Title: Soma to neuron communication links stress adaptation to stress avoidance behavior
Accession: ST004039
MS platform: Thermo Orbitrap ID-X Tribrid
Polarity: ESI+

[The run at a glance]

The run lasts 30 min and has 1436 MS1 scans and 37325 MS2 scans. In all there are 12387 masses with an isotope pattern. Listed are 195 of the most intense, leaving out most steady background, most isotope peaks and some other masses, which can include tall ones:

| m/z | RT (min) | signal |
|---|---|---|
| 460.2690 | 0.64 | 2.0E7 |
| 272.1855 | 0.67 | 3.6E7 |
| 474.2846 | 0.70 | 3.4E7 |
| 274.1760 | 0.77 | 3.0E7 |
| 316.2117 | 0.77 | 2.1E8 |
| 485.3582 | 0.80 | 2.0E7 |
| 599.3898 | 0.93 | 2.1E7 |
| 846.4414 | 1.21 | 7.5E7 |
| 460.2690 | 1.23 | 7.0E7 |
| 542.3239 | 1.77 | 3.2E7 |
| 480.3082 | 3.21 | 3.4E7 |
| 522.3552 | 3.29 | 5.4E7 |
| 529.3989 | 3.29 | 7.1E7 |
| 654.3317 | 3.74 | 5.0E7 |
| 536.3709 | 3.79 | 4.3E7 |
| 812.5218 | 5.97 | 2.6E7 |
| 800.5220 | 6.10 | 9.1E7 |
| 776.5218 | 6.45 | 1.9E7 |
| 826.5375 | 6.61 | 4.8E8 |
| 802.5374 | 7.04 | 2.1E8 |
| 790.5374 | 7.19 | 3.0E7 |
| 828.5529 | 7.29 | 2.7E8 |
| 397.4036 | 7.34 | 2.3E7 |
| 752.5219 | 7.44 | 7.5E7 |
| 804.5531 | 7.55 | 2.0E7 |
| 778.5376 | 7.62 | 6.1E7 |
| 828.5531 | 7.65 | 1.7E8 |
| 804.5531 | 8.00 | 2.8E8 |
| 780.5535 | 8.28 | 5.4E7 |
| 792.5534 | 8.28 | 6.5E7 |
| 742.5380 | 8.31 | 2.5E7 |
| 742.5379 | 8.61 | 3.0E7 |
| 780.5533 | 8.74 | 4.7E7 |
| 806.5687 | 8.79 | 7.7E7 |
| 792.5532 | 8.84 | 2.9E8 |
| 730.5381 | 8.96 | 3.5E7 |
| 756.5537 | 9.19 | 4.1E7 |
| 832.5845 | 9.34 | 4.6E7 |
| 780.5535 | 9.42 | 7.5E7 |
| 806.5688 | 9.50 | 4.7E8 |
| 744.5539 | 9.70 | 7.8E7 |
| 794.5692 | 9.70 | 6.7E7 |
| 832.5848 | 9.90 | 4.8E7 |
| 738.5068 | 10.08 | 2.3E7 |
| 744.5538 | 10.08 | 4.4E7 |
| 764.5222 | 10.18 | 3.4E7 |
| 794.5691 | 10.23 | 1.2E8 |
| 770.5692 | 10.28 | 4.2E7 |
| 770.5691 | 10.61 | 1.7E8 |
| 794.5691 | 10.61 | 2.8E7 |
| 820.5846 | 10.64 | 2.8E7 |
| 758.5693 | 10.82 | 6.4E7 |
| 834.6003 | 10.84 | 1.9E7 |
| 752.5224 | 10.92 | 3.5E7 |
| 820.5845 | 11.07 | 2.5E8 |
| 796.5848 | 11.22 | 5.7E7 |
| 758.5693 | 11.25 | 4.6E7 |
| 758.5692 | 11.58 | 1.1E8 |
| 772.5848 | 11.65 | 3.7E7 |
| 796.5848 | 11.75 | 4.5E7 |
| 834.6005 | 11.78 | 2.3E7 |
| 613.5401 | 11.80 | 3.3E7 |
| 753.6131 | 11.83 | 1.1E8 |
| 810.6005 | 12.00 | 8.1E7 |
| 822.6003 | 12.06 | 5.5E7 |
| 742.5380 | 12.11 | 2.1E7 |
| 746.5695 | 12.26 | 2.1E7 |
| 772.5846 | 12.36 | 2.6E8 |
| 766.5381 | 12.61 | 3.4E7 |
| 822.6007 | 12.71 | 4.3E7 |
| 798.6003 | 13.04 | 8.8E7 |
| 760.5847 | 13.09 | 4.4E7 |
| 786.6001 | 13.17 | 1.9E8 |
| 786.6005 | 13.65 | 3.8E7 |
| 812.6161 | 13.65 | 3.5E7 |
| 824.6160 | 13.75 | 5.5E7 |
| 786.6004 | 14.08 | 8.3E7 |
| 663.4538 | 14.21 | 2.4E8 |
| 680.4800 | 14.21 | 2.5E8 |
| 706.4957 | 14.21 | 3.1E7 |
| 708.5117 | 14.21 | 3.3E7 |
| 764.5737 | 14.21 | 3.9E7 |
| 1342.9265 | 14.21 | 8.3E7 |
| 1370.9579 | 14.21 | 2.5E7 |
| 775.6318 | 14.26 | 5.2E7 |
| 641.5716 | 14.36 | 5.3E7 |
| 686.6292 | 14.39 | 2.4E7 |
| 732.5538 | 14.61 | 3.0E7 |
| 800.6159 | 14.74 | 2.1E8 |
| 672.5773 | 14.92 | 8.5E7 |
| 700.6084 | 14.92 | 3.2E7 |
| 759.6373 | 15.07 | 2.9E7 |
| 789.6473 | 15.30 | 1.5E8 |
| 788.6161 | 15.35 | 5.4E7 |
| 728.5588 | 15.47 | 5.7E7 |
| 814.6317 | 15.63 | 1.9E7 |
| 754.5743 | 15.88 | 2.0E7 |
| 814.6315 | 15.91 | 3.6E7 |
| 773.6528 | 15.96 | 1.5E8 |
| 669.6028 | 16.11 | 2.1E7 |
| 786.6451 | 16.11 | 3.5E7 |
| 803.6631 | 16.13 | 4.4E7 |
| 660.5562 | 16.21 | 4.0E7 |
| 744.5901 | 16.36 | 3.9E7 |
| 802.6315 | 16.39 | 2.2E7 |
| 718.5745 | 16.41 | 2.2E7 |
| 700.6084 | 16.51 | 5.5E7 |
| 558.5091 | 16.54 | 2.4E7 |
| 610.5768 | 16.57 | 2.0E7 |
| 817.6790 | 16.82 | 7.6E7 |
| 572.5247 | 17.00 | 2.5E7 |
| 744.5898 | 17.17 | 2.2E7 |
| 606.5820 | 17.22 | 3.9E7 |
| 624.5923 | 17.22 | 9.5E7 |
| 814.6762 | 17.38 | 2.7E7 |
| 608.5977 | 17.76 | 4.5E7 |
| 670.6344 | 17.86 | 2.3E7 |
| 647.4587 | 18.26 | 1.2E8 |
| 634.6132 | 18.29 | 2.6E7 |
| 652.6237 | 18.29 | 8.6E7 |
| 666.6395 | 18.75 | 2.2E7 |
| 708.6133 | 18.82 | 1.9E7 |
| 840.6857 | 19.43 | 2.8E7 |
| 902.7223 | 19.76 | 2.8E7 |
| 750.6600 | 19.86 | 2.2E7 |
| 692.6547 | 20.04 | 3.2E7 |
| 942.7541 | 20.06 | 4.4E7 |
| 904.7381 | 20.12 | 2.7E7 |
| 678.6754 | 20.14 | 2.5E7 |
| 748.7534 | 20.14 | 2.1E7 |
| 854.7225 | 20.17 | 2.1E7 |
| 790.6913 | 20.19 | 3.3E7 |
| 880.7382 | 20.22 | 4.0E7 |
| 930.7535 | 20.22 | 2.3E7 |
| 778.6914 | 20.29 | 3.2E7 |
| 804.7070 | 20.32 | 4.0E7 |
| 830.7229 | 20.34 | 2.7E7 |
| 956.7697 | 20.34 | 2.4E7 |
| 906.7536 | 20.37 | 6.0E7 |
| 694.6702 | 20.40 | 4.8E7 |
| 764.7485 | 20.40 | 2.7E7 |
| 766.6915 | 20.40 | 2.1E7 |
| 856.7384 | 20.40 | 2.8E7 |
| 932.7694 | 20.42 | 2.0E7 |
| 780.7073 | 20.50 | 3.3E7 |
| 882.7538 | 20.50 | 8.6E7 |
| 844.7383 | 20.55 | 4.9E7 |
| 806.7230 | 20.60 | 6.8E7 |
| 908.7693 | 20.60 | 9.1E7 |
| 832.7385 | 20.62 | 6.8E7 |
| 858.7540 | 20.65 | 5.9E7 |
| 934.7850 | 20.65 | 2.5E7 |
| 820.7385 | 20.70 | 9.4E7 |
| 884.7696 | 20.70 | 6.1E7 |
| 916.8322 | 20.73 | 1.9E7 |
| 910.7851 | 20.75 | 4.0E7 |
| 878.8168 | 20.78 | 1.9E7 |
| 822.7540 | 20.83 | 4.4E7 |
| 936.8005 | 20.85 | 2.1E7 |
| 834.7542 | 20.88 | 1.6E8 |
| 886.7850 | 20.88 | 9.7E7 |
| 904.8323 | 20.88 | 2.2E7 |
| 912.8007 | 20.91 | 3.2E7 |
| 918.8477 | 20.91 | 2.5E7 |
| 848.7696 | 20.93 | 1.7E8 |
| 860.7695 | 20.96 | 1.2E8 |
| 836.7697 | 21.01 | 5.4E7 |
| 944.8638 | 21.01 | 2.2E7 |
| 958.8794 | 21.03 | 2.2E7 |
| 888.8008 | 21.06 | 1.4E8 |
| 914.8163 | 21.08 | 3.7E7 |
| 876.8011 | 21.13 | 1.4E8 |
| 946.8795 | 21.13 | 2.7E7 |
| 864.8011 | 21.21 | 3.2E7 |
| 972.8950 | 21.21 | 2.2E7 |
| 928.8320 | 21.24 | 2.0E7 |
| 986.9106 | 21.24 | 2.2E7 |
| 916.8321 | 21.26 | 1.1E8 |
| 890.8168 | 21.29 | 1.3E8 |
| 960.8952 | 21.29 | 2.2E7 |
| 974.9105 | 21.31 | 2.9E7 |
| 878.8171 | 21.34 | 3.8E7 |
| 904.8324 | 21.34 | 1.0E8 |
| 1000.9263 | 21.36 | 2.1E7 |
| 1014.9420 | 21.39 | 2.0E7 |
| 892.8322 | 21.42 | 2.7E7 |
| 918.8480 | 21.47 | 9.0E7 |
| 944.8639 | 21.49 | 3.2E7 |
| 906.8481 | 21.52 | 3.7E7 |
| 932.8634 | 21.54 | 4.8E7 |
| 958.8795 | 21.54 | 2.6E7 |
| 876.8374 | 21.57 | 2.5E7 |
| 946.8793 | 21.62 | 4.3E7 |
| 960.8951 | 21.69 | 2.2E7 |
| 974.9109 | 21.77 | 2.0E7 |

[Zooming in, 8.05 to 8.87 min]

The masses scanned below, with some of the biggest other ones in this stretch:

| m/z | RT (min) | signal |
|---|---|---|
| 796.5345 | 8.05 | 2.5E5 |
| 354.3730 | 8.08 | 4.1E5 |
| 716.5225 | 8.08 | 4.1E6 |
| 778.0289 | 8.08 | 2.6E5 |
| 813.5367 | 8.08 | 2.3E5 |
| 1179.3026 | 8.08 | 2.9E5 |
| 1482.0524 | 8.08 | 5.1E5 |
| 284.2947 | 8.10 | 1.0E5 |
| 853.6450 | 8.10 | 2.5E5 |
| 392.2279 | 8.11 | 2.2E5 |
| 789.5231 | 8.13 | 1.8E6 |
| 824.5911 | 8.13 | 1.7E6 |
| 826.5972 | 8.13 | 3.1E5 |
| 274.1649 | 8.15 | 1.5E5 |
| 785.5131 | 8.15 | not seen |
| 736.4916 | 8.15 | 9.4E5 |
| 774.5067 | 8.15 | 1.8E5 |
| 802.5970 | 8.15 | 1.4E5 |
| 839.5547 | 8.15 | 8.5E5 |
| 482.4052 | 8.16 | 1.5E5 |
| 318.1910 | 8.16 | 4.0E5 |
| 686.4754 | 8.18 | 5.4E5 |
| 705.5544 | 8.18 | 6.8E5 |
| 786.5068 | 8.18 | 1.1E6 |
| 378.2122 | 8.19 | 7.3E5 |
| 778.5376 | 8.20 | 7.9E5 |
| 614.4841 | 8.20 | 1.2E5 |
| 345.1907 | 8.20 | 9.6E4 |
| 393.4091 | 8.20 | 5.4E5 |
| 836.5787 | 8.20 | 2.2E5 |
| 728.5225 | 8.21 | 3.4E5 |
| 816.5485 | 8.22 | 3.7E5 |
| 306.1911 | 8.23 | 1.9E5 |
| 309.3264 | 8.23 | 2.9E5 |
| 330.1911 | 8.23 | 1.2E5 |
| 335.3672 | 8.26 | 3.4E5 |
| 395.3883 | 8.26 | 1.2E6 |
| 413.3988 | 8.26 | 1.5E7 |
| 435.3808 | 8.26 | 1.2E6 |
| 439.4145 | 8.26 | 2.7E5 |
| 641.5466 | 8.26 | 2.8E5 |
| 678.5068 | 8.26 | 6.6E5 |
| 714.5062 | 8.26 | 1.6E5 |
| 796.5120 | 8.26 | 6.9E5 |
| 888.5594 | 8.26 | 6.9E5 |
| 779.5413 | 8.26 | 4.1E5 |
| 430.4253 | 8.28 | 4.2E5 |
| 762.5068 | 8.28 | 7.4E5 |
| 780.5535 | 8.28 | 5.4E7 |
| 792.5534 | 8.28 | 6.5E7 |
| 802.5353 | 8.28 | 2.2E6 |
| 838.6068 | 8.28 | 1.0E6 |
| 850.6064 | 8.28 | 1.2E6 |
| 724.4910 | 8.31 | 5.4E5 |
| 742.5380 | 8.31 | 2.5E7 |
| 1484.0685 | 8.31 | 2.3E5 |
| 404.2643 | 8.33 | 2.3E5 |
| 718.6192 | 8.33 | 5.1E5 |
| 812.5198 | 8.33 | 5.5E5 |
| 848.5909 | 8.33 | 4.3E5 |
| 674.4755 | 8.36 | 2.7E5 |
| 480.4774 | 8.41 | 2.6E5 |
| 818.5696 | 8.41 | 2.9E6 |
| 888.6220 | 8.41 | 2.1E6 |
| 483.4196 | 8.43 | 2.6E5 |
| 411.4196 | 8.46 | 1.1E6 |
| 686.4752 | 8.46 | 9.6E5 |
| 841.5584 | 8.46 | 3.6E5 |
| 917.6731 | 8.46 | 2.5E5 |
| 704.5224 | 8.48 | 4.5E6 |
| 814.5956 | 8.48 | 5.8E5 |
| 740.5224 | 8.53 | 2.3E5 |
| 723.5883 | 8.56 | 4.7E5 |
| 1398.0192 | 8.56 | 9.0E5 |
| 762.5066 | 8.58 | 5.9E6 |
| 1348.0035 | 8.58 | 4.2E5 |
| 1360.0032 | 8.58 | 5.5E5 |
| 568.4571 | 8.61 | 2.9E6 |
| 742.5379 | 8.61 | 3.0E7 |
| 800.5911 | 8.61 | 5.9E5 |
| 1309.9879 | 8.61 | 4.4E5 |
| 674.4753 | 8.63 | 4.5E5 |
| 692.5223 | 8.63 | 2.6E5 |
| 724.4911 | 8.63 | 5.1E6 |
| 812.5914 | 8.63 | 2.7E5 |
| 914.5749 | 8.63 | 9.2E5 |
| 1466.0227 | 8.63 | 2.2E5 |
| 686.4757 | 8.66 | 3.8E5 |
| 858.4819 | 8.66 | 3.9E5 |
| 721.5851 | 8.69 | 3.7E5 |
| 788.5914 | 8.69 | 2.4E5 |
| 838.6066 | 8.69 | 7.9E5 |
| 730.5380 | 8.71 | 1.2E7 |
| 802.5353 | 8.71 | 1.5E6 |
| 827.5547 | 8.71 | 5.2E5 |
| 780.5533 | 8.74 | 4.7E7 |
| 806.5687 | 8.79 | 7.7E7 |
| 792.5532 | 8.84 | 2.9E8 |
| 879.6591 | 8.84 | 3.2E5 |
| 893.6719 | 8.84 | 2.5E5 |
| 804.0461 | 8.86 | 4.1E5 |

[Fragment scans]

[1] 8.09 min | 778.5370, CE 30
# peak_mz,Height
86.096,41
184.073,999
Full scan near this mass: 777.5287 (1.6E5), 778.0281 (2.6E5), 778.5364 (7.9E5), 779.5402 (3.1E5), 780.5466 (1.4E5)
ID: Ion C44H77NO8P+, likely [M+H]+ of C44H76NO8P; structure open. Class: Glycerophospholipids.
Assigned peaks: 86.096 = C5H12N+ | 184.073 = C5H15NO4P+

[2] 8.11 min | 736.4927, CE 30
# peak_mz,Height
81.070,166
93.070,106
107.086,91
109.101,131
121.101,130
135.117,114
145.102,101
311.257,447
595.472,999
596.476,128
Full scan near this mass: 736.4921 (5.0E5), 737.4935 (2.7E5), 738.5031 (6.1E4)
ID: Fragments are those of a phosphatidylethanolamine. Mass fits PE 36:6, C41H70NO8P, as [M+H]+.
Assigned peaks: 81.070 = C6H9+ | 93.070 = C7H9+ | 107.086 = C8H11+ | 109.101 = C8H13+ | 121.101 = C9H13+ | 135.117 = C10H15+ | 145.102 = C11H13+ | 311.257 = C19H35O3+ | 595.472 = C39H63O4+ (loss of C2H8NO4P)

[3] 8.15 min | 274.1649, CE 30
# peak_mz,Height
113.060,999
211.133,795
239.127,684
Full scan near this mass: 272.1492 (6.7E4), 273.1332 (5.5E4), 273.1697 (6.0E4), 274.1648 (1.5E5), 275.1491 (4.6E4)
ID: Composition C13H24NO5+; not identified further.
Assigned peaks: 113.060 = C6H9O2+ (loss of C7H15NO3) | 211.133 = C12H19O3+ (loss of CH5NO2) | 239.127 = C13H19O4+ (loss of H2O + NH3)

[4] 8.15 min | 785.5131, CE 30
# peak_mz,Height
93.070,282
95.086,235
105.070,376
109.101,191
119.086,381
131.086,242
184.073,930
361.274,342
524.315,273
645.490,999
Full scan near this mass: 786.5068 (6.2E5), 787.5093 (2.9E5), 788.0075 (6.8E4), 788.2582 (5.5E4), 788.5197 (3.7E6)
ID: Low-mass fragments fit 109.101 C8H13+, 105.070 C8H9+, 93.070 C7H9+.

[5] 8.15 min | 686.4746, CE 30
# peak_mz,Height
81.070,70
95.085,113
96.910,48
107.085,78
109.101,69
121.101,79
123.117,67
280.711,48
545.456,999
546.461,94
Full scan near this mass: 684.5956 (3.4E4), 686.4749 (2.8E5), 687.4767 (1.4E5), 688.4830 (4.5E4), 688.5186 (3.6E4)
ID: Lipid: PE 32:3 (C37H68NO8P, [M+H]+).
Assigned peaks: 81.070 = C6H9+ | 95.085 = C7H11+ | 107.085 = C8H11+ | 109.101 = C8H13+ | 121.101 = C9H13+ | 123.117 = C9H15+ | 545.456 = C35H61O4+ (loss of C2H8NO4P)

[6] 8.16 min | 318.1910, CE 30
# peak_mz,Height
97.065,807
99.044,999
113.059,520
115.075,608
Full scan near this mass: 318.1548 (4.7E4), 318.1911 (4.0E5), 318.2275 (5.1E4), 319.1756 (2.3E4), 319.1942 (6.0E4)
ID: Composition C15H28NO6+; not identified further.
Assigned peaks: 97.065 = C6H9O+ | 99.044 = C5H7O2+ | 113.059 = C6H9O2+ | 115.075 = C6H11O2+

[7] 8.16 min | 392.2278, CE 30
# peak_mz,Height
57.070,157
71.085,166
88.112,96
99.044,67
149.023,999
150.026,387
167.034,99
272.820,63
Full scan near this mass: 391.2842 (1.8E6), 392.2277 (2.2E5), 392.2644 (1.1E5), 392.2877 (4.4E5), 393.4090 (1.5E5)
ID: Ion formula probably C18H34NO8+. Another ion of the same compound would help confirm this. The spectrum may be mixed.
Assigned peaks: 57.070 = C4H9+ | 71.085 = C5H11+ | 88.112 = C5H14N+ | 99.044 = C5H7O2+ | 149.023 = C8H5O3+ | 167.034 = C8H7O4+

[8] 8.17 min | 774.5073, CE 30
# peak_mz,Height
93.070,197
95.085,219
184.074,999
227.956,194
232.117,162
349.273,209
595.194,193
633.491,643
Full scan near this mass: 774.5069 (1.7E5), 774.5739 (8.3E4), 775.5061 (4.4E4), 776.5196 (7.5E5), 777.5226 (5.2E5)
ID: Ion formula probably C44H73NO8P+.
Assigned peaks: 93.070 = C7H9+ | 95.085 = C7H11+ | 184.074 = C5H15NO4P+ | 232.117 = C10H18NO5+ | 349.273 = C22H37O3+

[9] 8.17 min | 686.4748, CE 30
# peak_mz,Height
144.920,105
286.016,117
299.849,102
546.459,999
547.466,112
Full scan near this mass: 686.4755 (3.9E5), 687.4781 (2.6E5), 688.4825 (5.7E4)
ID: Ion formula probably C37H69NO8P+. A better scan would help confirm this.

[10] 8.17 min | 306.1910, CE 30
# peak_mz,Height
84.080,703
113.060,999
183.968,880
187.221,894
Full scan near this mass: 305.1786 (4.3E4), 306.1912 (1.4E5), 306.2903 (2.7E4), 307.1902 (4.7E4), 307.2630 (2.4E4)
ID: Ion formula probably C14H28NO6+. Much of the strong signal is not assigned to this ion.

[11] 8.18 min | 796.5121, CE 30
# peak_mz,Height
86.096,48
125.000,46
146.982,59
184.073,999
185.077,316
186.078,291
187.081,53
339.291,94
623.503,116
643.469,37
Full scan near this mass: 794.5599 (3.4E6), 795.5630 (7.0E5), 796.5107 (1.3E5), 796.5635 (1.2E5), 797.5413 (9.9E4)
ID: Ion C43H75NO10P+, likely [M+H]+ of C43H74NO10P; structure open. Class: Glycerophospholipids. The spectrum may be mixed.
Assigned peaks: 86.096 = C5H12N+ | 125.000 = C2H6O4P+ | 184.073 = C5H15NO4P+ | 623.503 = C41H67O4+ (loss of C2H8NO6P)

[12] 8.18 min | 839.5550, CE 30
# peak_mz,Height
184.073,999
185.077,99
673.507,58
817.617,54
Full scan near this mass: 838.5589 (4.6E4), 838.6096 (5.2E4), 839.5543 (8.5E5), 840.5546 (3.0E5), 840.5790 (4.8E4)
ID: Ion formula probably C45H80N2O10P+. Another ion of the same compound would help confirm this.
Assigned peaks: 184.073 = C5H15NO4P+ | 673.507 = C40H70N2O4P+ (loss of C5H10O6)

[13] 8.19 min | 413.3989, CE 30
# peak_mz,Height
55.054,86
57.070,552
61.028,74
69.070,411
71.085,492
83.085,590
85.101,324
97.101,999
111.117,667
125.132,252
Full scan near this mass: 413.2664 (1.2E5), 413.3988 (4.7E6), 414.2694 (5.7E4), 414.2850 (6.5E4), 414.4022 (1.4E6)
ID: Ion C26H53O3+, likely [M+H]+ of C26H52O3; structure open.
Assigned peaks: 55.054 = C4H7+ | 57.070 = C4H9+ | 61.028 = C2H5O2+ | 69.070 = C5H9+ | 71.085 = C5H11+ | 83.085 = C6H11+ | 85.101 = C6H13+ | 97.101 = C7H13+ | 111.117 = C8H15+ | 125.132 = C9H17+

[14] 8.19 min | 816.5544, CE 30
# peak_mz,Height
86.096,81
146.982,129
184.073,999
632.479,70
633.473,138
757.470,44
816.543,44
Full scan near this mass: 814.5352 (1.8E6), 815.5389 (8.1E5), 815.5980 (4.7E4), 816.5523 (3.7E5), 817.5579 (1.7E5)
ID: Ion formula probably C47H79NO8P+.
Assigned peaks: 86.096 = C5H12N+ | 184.073 = C5H15NO4P+ | 632.479 = C38H67NO4P+ (loss of C9H12O4) | 816.543 = C47H79NO8P+ precursor

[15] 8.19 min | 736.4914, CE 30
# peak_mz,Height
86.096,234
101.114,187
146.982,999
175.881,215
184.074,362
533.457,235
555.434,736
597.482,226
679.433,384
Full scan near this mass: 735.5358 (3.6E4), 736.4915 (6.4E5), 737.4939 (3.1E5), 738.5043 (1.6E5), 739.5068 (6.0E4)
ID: Ion formula probably C41H71NO8P+. A better scan would help confirm this.

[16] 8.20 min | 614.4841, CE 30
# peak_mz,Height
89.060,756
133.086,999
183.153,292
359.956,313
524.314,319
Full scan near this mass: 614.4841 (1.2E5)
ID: Ion C31H68NO10+, likely [M+NH4]+ of C31H64O10; structure open.
Assigned peaks: 89.060 = C4H9O2+ | 133.086 = C6H13O3+
Ranked candidates for C31H64O10 [M+NH4]+: 0.18 CCCCCCCCCCCCCOCCOCCOCCOCCOCCOCCOCCOCCOCCO | 0.82 not listed

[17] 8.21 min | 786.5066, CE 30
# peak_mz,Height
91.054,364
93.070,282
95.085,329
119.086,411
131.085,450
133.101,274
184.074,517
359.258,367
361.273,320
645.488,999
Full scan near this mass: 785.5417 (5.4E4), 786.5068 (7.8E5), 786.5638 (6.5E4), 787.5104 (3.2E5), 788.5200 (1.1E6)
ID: Composition C45H73NO8P+; not identified further. Class: Glycerophospholipids.
Assigned peaks: 91.054 = C7H7+ | 93.070 = C7H9+ | 95.085 = C7H11+ | 119.086 = C9H11+ | 131.085 = C10H11+ | 133.101 = C10H13+ | 184.074 = C5H15NO4P+ | 361.273 = C23H37O3+ | 645.488 = C43H65O4+ (loss of C2H8NO4P)

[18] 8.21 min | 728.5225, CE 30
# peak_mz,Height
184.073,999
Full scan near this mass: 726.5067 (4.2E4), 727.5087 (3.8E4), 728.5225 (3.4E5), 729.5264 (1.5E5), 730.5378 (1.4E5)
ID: Lipid: PC 32:3 (C40H74NO8P, [M+H]+). Sum composition; the individual chains are not resolved.
Assigned peaks: 184.073 = C5H15NO4P+

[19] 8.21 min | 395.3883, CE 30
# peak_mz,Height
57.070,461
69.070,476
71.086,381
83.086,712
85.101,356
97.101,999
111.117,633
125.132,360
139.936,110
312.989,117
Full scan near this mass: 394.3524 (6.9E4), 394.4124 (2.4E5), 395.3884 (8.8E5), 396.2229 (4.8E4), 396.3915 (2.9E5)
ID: Elutes with scan 13, and the two masses fit one molecule, C26H52O3, as [M+H]+ there and [M+H-H2O]+ here. The ion is then C26H51O2+.
Assigned peaks: 57.070 = C4H9+ | 69.070 = C5H9+ | 71.086 = C5H11+ | 83.086 = C6H11+ | 85.101 = C6H13+ | 97.101 = C7H13+ | 111.117 = C8H15+ | 125.132 = C9H17+

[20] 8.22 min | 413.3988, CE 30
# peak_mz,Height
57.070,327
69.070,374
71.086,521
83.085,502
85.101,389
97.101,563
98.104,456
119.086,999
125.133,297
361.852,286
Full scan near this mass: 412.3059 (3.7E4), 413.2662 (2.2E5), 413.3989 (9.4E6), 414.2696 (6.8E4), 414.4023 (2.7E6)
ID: Ion formula probably C26H53O3+. A better scan would help confirm this.
Assigned peaks: 57.070 = C4H9+ | 69.070 = C5H9+ | 71.086 = C5H11+ | 83.085 = C6H11+ | 85.101 = C6H13+ | 97.101 = C7H13+ | 119.086 = C9H11+ | 125.133 = C9H17+
Ranked candidates for C26H52O3 [M+H]+: 0.08 hydroxyhexacosanoate, CCCCCCCCCCCCCCCCCCCCCCCCC(O)C(=O)O | 0.05 octyl 12-hydroxyoctadecanoate, CCCCCCCCOC(=O)CCCCCCCCCCC(O)CCCCCC | 0.03 2-hydroxybutyl docosanoate, CCCCCCCCCCCCCCCCCCCCCC(=O)OCC(O)CC | 0.84 not listed

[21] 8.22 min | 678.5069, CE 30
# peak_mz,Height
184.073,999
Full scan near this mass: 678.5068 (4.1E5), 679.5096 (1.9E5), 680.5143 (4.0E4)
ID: Fragments are those of a phosphatidylcholine. Mass fits PC 28:0, C36H72NO8P, as [M+H]+. Only the total of carbons and double bonds is known.
Assigned peaks: 184.073 = C5H15NO4P+

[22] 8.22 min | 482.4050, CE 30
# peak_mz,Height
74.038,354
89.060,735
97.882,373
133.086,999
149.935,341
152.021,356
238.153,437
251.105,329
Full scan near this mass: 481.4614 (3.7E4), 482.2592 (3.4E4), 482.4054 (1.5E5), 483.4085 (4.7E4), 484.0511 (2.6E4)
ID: Composition C25H56NO7+; not identified further. A better scan would help confirm this.

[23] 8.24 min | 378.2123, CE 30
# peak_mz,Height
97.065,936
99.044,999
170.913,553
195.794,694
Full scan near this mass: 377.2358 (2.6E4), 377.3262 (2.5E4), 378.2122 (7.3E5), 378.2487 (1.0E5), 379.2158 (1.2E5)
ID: Ion C17H32NO8+, likely [M+NH4]+ of C17H28O8; structure open. A better scan would help confirm this.
Assigned peaks: 97.065 = C6H9O+ | 99.044 = C5H7O2+
Ranked candidates for C17H28O8 [M+NH4]+: 0.34 C(OCC(COCC1CO1)(COCC1CO1)COCC1CO1)C1CO1 | 0.05 CCC(=O)OCC(COC(=O)CC)(COC(=O)CC)COC(=O)CC | 0.61 not listed

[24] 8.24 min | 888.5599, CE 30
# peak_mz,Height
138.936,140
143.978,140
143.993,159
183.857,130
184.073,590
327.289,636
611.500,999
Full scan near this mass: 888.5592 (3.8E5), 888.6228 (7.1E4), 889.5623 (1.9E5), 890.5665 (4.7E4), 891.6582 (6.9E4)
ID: Ion formula probably C46H83NO13P+.
Assigned peaks: 184.073 = C5H15NO4P+ | 327.289 = C20H39O3+ | 611.500 = C33H72O7P+

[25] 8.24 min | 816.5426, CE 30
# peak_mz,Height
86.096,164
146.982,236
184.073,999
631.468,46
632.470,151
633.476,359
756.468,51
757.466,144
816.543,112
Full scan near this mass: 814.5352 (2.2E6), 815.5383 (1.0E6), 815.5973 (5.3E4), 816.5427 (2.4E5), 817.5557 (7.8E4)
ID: Ion formula probably C45H78NNaO8P+. Class: Glycerophospholipids. The selected precursor is its M+2 isotope peak.

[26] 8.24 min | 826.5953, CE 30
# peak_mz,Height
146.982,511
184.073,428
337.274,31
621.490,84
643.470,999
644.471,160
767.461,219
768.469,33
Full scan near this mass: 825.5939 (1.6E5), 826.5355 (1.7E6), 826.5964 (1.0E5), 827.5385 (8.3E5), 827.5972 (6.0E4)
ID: Likely the lipid PC 38:4;O (C46H84NO9P, [M+H]+). A better scan would help confirm this. The spectrum may be mixed.
Assigned peaks: 184.073 = C5H15NO4P+ | 643.470 = C36H68O7P+ (loss of C10H17NO2)

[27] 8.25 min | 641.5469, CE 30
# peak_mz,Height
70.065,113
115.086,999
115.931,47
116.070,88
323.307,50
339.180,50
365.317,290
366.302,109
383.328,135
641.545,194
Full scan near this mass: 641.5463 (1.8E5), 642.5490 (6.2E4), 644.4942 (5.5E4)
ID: Ion C37H73N2O6+, likely [M+H]+ of C37H72N2O6; structure open. Class: Carboxylic acids and derivatives.
Assigned peaks: 70.065 = C4H8N+ | 115.086 = C5H11N2O+ | 116.070 = C5H10NO2+ | 339.180 = C18H27O6+ | 365.317 = C22H41N2O2+ | 641.545 = C37H73N2O6+ precursor
Ranked candidates for C37H72N2O6 [M+H]+: 0.12 CC(C)CCCCCCCCCCCC(CC(=O)NC(CCCN)C(=O)O)OC(=O)CC(O)CCCCCCCCCC(C)C (in silico) | 0.04 CC(C)CCCCCCCCCCCC(O)CC(=O)NC(CCCN)C(=O)OC(CCCCCCCCCC(C)C)CC(=O)O (in silico) | 0.84 not listed

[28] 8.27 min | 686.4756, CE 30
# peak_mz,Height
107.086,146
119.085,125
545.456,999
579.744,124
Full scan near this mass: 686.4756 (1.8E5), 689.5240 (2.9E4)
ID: Composition C37H69NO8P+; not identified further. Class: Glycerophospholipids.
Assigned peaks: 107.086 = C8H11+ | 119.085 = C9H11+ | 545.456 = C35H61O4+ (loss of C2H8NO4P)

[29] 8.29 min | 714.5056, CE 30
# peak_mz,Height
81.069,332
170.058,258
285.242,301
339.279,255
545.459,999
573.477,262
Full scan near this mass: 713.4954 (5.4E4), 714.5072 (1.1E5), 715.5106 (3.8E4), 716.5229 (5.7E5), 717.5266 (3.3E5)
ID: Tentatively the lipid PE 34:3 (C39H72NO8P, [M+H]+).
Assigned peaks: 81.069 = C6H9+ | 170.058 = C4H13NO4P+ | 285.242 = C17H33O3+ | 545.459 = C38H59NO+•

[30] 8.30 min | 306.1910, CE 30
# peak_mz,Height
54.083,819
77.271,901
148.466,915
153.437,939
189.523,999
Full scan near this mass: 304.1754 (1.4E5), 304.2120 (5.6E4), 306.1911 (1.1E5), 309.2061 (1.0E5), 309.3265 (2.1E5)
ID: Ion formula probably C14H28NO6+. A better scan would help confirm this. Much of the strong signal is not assigned to this ion.

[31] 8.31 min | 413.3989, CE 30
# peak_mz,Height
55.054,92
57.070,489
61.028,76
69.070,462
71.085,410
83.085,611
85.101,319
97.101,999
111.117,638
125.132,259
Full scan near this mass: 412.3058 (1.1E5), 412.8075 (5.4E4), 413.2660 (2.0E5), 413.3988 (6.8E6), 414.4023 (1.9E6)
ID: Ion C26H53O3+, likely [M+H]+ of C26H52O3; structure open.
Assigned peaks: 55.054 = C4H7+ | 57.070 = C4H9+ | 61.028 = C2H5O2+ | 69.070 = C5H9+ | 71.085 = C5H11+ | 83.085 = C6H11+ | 85.101 = C6H13+ | 97.101 = C7H13+ | 111.117 = C8H15+ | 125.132 = C9H17+

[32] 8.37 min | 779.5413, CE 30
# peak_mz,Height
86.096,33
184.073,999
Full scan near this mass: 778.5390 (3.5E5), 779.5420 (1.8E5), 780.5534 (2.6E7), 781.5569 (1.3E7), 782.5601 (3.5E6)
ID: Likely the lipid PC 36:6 (C44H76NO8P, [M+H]+). The selected precursor is its M+1 isotope peak.

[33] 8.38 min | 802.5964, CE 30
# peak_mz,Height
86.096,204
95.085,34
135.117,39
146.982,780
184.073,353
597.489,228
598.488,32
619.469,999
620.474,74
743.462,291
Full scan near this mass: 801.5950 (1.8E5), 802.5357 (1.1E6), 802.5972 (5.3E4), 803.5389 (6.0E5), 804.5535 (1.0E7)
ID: Likely the lipid PC 36:2;O (C44H84NO9P, [M+H]+). A better scan would help confirm this. The spectrum may be mixed.
Assigned peaks: 86.096 = C5H12N+ | 184.073 = C5H15NO4P+ | 619.469 = C34H68O7P+ (loss of C10H17NO2)

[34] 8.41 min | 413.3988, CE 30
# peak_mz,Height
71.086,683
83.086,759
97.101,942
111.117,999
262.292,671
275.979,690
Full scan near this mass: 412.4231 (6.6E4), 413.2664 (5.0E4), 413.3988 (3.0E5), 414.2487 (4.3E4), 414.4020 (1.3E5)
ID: Ion formula probably C26H53O3+.
Assigned peaks: 71.086 = C5H11+ | 83.086 = C6H11+ | 97.101 = C7H13+ | 111.117 = C8H15+
Ranked candidates for C26H52O3 [M+H]+: 0.30 hydroxyhexacosanoate, CCCCCCCCCCCCCCCCCCCCCCCCC(O)C(=O)O | 0.05 12-hydroxyhexacosanoic acid, CCCCCCCCCCCCCCC(O)CCCCCCCCCCC(=O)O | 0.05 octyl 12-hydroxyoctadecanoate, CCCCCCCCOC(=O)CCCCCCCCCCC(O)CCCCCC | 0.03 ethyl 2-hydroxytetracosanoate, CCCCCCCCCCCCCCCCCCCCCCC(O)C(=O)OCC | 0.57 not listed

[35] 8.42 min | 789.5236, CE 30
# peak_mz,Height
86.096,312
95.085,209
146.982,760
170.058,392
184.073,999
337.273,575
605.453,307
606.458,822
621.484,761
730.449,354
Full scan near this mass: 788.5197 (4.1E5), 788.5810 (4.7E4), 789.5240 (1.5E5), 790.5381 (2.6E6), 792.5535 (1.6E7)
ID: Tentatively the lipid PE 40:8 (C45H74NO8P, [M+H]+). The selected precursor is its M+1 isotope peak.

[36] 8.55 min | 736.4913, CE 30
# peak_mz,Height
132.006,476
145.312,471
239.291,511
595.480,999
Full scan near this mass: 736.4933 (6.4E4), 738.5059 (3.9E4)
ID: Ion formula probably C41H71NO8P+.

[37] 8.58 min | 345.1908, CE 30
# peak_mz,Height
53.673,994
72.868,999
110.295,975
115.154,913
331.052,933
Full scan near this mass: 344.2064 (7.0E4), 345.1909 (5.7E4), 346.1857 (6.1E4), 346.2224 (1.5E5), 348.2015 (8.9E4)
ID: Ion formula probably C17H29O7+. Another ion of the same compound would help confirm this. Much of the strong signal is not assigned to this ion.

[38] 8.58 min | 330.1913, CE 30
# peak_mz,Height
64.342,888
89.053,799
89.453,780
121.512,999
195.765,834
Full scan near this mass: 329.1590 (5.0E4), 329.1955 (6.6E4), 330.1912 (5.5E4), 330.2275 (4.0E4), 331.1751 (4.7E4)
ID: Ion formula probably C16H28NO6+. A better scan would help confirm this. Much of the strong signal is not assigned to this ion.

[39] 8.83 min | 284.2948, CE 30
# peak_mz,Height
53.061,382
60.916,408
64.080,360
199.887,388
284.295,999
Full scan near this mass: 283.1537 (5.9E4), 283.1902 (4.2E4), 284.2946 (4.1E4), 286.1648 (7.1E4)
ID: Ion formula probably C18H38NO+. Much of the strong signal is not assigned to this ion.

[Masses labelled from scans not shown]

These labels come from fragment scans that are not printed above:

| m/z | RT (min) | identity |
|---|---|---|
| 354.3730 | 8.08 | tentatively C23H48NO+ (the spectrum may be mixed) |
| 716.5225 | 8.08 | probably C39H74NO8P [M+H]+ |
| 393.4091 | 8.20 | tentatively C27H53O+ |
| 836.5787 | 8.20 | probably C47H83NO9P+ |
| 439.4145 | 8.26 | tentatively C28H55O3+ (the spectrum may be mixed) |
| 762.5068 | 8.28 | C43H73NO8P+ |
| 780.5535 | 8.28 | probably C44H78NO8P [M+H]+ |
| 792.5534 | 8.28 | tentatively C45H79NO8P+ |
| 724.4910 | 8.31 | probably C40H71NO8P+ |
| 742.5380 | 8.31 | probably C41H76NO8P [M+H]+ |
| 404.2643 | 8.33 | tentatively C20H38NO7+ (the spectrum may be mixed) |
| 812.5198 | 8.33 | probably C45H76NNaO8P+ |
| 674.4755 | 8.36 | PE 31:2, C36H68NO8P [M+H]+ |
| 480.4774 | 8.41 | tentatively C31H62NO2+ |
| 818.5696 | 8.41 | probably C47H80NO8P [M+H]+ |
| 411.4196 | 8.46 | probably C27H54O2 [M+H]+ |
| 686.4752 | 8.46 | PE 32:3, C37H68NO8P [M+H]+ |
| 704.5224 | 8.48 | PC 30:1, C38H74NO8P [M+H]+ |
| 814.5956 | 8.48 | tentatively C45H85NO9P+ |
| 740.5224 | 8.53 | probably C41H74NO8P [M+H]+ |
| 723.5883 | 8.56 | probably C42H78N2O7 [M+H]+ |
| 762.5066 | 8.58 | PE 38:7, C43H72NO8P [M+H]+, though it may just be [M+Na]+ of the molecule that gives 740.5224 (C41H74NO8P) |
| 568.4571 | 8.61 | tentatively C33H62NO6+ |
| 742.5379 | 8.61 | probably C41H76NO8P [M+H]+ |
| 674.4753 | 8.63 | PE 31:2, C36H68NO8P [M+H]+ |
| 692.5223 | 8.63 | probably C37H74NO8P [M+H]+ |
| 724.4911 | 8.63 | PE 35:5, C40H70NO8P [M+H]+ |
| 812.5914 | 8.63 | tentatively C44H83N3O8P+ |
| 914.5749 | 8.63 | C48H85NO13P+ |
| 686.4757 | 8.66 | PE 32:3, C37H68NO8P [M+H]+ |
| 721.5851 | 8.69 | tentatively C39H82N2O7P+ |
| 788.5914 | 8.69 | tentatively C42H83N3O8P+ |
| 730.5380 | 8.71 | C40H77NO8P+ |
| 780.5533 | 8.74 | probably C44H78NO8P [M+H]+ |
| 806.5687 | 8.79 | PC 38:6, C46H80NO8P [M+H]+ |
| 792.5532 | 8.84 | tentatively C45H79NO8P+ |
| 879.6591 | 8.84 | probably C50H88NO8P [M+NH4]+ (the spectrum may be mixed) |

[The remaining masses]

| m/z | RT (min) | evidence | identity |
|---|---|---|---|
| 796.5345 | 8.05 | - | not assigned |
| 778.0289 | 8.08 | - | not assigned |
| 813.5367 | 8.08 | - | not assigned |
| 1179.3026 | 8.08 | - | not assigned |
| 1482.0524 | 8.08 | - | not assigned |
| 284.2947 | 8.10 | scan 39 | tentatively C18H38NO+ (the spectrum may be mixed) |
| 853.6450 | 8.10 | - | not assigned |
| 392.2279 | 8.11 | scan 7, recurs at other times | tentatively C18H34NO8+ (the spectrum may be mixed) (perhaps background, or a peak's tail) |
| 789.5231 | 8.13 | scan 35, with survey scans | probably an isotope peak of 788.5198 |
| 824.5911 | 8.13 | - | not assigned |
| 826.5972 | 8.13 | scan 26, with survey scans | probably an isotope peak of 824.5911, and not the ion that its scan alone suggests |
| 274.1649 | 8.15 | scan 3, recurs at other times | C13H24NO5+ (perhaps background, or a peak's tail) |
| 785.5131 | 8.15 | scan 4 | not assigned |
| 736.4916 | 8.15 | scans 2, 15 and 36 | PE 36:6, C41H70NO8P [M+H]+ |
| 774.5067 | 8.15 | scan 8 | tentatively C44H73NO8P+ |
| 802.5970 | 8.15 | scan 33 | likely PC 36:2;O, C44H84NO9P [M+H]+ (the spectrum may be mixed) |
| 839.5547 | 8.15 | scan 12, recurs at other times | tentatively C45H80N2O10P+ (perhaps background, or a peak's tail) |
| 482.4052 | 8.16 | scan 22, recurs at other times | probably C25H56NO7+ (perhaps background, or a peak's tail) |
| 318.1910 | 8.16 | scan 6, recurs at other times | C15H28NO6+ (perhaps background, or a peak's tail) |
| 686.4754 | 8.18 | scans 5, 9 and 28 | PE 32:3, C37H68NO8P [M+H]+ |
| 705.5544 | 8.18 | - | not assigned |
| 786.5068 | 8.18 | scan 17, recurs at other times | C45H73NO8P+ (perhaps background, or a peak's tail) |
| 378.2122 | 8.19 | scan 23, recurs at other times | probably C17H28O8 [M+NH4]+ (perhaps background, or a peak's tail) |
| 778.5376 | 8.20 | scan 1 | probably C44H76NO8P [M+H]+ |
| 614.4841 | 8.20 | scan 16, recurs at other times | probably C31H64O10 [M+NH4]+ (perhaps background, or a peak's tail) |
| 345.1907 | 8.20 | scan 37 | tentatively C17H29O7+ (the spectrum may be mixed) |
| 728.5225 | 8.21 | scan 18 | PC 32:3, C40H74NO8P [M+H]+ |
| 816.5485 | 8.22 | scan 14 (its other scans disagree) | tentatively C47H79NO8P+ |
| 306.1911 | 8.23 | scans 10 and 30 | tentatively C14H28NO6+ (the spectrum may be mixed) |
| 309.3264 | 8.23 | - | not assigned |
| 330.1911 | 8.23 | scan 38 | tentatively C16H28NO6+ (the spectrum may be mixed) |
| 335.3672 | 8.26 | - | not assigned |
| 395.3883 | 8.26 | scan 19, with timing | probably [M+H-H2O]+ of the molecule that gives 413.3988 (C26H52O3) |
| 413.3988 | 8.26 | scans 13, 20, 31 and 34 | probably C26H52O3 [M+H]+ |
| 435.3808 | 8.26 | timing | probably [M+Na]+ of the molecule that gives 413.3988 (C26H52O3) |
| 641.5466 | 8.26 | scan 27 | probably C37H72N2O6 [M+H]+ |
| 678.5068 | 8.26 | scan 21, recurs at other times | PC 28:0, C36H72NO8P [M+H]+ (perhaps background, or a peak's tail) |
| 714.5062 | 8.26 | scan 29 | tentatively PE 34:3, C39H72NO8P [M+H]+ |
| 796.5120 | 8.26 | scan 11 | probably C43H74NO10P [M+H]+ (the spectrum may be mixed) |
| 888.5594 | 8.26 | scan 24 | tentatively C46H83NO13P+ |
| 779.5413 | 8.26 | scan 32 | perhaps an isotope peak of C44H77NO8P+ |
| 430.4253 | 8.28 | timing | probably [M+NH4]+ of the molecule that gives 413.3988 (C26H52O3) |
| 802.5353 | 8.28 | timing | probably [M+Na]+ of the molecule that gives 780.5535 (C44H78NO8P) |
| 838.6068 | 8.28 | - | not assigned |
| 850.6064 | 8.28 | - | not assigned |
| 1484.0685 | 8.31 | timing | probably [2M+H]+ of the molecule that gives 742.5380 (C41H76NO8P) |
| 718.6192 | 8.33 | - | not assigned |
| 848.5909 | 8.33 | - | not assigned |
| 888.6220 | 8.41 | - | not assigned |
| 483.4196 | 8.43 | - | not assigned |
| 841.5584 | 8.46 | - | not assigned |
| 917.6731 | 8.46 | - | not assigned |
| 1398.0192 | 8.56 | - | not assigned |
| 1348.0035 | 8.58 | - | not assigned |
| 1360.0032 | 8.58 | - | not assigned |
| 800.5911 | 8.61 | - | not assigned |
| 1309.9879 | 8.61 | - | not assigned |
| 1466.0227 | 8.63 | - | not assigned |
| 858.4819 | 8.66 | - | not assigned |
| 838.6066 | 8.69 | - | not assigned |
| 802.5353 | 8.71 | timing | probably [M+Na]+ of the molecule that gives 780.5533 (C44H78NO8P) |
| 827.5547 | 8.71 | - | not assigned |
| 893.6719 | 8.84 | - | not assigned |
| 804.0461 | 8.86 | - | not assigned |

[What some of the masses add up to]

- At 8.26 min, 4 masses probably come from one molecule, C26H52O3: 413.3988 [M+H]+, 435.3808 [M+Na]+, 430.4253 [M+NH4]+ and 395.3883 [M+H-H2O]+.
- At 8.28 min, 2 masses probably come from one molecule, C44H78NO8P: 780.5535 [M+H]+ and 802.5353 [M+Na]+.
- At 8.31 min, 2 masses probably come from one molecule, C41H76NO8P: 742.5380 [M+H]+ and 1484.0685 [2M+H]+.
- At 8.74 min, 2 masses probably come from one molecule, C44H78NO8P: 780.5533 [M+H]+ and 802.5353 [M+Na]+.